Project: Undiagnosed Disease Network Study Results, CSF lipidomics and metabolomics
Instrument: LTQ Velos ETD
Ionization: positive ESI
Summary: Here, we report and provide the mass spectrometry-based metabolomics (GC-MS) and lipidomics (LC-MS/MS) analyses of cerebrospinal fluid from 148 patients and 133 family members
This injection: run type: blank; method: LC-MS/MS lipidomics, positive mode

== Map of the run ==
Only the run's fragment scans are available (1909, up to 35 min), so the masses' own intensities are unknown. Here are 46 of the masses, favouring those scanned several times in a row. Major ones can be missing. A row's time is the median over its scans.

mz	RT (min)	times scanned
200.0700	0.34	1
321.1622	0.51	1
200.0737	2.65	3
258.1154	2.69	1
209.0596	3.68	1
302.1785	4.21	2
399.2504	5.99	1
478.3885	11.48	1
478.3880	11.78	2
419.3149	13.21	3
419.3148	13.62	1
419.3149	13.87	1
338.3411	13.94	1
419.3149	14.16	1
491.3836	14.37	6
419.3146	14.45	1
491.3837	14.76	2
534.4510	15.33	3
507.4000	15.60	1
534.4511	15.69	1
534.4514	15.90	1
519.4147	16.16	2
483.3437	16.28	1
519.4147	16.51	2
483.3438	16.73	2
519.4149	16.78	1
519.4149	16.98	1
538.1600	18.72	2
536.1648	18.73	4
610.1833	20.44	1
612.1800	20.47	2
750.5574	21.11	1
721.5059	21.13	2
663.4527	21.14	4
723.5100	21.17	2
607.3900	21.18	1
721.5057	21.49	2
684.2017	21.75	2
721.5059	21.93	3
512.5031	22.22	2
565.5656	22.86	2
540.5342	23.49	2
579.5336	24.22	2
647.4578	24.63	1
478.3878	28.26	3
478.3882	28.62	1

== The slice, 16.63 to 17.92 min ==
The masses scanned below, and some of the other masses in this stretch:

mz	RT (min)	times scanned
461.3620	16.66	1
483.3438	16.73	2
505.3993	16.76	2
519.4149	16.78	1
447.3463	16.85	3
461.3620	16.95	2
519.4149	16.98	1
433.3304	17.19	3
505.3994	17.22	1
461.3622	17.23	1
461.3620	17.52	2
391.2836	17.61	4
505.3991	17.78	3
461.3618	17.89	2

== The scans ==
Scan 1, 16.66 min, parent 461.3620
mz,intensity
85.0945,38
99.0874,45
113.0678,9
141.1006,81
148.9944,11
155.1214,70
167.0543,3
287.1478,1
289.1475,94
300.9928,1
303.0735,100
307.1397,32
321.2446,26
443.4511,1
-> Ion formula C29H49O4+; adduct and structure open. This scan alone may not settle the call. Much of the strong signal is not assigned to this ion.

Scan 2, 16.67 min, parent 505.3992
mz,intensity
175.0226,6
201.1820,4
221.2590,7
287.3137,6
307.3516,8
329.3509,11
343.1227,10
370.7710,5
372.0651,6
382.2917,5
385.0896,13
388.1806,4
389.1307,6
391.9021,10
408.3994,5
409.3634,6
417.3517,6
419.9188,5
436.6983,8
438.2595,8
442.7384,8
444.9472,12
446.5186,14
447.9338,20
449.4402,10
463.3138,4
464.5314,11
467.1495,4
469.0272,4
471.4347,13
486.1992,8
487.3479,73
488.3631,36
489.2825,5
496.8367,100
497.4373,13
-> Ion formula probably C30H53N2O4+. This scan alone may not settle the call. Much of the strong signal is not assigned to this ion.

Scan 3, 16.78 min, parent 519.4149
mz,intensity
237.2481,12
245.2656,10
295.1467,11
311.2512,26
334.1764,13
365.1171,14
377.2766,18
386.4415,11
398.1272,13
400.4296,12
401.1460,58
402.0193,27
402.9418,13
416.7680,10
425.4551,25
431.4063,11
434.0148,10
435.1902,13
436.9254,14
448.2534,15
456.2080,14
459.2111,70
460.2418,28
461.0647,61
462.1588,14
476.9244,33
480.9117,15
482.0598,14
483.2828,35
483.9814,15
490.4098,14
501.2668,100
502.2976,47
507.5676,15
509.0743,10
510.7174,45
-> Ion formula probably C31H55N2O4+. This scan alone may not settle the call. Much of the strong signal is not assigned to this ion.

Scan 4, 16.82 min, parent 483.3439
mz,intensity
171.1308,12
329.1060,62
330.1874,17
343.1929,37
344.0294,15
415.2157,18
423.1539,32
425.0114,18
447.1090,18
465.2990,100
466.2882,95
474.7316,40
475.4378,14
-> Ion formula probably C29H48NaO4+. This ion alone may not settle the call.

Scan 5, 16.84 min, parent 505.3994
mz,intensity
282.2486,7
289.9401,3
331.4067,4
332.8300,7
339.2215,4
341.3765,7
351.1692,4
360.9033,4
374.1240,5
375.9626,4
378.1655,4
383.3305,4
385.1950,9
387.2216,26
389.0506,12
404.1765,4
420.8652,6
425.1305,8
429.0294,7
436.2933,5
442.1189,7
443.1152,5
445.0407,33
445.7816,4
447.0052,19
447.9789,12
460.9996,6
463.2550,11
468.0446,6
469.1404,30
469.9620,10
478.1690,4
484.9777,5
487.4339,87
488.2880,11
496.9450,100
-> Ion formula probably C30H53N2O4+. This scan alone may not settle the call. Much of the strong signal is not assigned to this ion.

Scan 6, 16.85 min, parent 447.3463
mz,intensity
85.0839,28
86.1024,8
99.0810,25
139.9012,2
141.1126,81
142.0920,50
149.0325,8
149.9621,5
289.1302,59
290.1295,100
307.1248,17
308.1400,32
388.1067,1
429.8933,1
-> Ion formula probably C28H47O4+. This scan alone may not settle the call. Much of the strong signal is not assigned to this ion.

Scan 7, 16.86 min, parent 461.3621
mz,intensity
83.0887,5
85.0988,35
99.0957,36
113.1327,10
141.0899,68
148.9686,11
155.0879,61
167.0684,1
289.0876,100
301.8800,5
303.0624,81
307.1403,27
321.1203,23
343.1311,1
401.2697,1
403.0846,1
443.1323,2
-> Ion formula probably C29H49O4+. This scan alone may not settle the call. Much of the strong signal is not assigned to this ion.

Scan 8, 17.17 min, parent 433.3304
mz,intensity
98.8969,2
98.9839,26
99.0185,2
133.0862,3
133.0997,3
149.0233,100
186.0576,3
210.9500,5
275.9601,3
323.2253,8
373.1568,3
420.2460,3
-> Ion formula probably C27H45O4+. Confidence 0.58.
Ranked candidates for C27H44O4 [M+H]+:
  2-O-decyl 1-O-nonyl benzene-1,2-dicarboxylate, CCCCCCCCCCOC(=O)c1ccccc1C(=O)OCCCCCCCCC: 0.16
  not listed: 0.84
Peak formulas, by exact mass:
  149.0233 C8H5O3+

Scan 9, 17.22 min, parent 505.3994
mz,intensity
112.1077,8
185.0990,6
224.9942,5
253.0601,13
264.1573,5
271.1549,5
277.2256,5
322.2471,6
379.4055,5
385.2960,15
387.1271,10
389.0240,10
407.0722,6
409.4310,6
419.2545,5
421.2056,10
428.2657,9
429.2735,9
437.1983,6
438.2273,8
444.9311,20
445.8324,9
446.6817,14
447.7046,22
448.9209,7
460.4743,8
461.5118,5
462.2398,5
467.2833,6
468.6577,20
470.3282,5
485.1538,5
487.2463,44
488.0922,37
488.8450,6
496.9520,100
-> Ion formula probably C30H53N2O4+. This scan alone may not settle the call. Much of the strong signal is not assigned to this ion.

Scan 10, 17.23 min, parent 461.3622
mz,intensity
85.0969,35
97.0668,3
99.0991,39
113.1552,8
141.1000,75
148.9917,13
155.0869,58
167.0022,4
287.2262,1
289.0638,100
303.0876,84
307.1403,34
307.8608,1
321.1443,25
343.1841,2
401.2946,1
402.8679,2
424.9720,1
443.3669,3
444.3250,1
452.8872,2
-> Ion formula probably C29H49O4+. This scan alone may not settle the call. Much of the strong signal is not assigned to this ion.

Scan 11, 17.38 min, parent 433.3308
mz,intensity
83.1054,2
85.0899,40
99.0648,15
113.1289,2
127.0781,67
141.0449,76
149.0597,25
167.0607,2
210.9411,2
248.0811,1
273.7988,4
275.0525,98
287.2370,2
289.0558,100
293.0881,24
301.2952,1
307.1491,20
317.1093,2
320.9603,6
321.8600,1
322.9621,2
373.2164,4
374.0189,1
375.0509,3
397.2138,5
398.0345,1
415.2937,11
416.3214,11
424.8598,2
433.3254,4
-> Ion formula probably C27H45O4+. This scan alone may not settle the call. Much of the strong signal is not assigned to this ion.

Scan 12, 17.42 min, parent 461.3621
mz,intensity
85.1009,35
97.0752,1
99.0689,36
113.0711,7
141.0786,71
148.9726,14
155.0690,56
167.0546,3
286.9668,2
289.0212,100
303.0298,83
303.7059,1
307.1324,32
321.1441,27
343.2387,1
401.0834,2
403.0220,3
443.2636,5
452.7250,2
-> Ion formula probably C29H49O4+. This scan alone may not settle the call. Much of the strong signal is not assigned to this ion.

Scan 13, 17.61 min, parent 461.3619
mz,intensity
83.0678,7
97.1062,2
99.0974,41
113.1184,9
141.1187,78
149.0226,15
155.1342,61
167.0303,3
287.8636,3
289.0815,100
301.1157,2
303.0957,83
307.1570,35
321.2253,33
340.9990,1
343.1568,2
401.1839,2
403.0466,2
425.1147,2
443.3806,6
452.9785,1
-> Ion formula C29H49O4+; adduct and structure open. This scan alone may not settle the call. Much of the strong signal is not assigned to this ion.

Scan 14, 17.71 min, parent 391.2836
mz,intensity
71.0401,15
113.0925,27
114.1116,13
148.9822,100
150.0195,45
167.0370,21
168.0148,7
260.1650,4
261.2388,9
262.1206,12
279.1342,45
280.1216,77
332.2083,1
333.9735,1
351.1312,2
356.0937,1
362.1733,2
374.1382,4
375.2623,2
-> Ion formula C24H39O4+; adduct and structure open. This scan alone may not settle the call. Much of the strong signal is not assigned to this ion.

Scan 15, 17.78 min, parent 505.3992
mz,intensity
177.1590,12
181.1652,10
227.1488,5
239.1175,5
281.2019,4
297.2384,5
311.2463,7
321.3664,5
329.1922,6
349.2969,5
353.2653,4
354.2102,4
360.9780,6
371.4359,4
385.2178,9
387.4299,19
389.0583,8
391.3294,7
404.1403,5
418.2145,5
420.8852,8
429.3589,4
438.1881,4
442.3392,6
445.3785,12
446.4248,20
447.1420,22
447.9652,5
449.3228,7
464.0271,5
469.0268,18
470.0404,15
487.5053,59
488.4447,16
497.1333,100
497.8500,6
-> Ion formula probably C30H53N2O4+. This scan alone may not settle the call. Much of the strong signal is not assigned to this ion.

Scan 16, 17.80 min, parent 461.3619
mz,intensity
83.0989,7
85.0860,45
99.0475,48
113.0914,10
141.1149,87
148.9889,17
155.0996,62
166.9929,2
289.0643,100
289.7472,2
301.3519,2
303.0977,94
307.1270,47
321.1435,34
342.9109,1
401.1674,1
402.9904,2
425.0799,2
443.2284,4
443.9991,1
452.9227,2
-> Ion formula probably C29H49O4+. This scan alone may not settle the call. Much of the strong signal is not assigned to this ion.

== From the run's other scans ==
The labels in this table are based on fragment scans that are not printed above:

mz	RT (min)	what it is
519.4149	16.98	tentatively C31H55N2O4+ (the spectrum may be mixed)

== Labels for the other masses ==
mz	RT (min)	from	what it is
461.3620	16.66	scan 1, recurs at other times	probably C29H49O4+ (the spectrum may be mixed) (perhaps background, or a peak's tail)
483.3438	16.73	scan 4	tentatively C29H48NaO4+
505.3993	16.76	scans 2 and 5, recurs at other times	tentatively C30H53N2O4+ (the spectrum may be mixed) (perhaps background, or a peak's tail)
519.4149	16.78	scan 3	tentatively C31H55N2O4+ (the spectrum may be mixed)
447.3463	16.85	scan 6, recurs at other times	tentatively C28H47O4+ (the spectrum may be mixed) (perhaps background, or a peak's tail)
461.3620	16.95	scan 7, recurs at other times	tentatively C29H49O4+ (the spectrum may be mixed) (perhaps background, or a peak's tail)
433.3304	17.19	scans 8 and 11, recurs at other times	tentatively C27H45O4+ (perhaps background, or a peak's tail)
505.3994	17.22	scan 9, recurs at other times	tentatively C30H53N2O4+ (the spectrum may be mixed) (perhaps background, or a peak's tail)
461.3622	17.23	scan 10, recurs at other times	tentatively C29H49O4+ (the spectrum may be mixed) (perhaps background, or a peak's tail)
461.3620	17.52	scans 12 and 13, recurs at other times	tentatively C29H49O4+ (the spectrum may be mixed) (perhaps background, or a peak's tail)
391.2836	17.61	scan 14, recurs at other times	probably C24H39O4+ (the spectrum may be mixed) (perhaps background, or a peak's tail)
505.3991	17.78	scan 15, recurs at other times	tentatively C30H53N2O4+ (the spectrum may be mixed) (perhaps background, or a peak's tail)
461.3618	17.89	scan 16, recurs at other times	tentatively C29H49O4+ (the spectrum may be mixed) (perhaps background, or a peak's tail)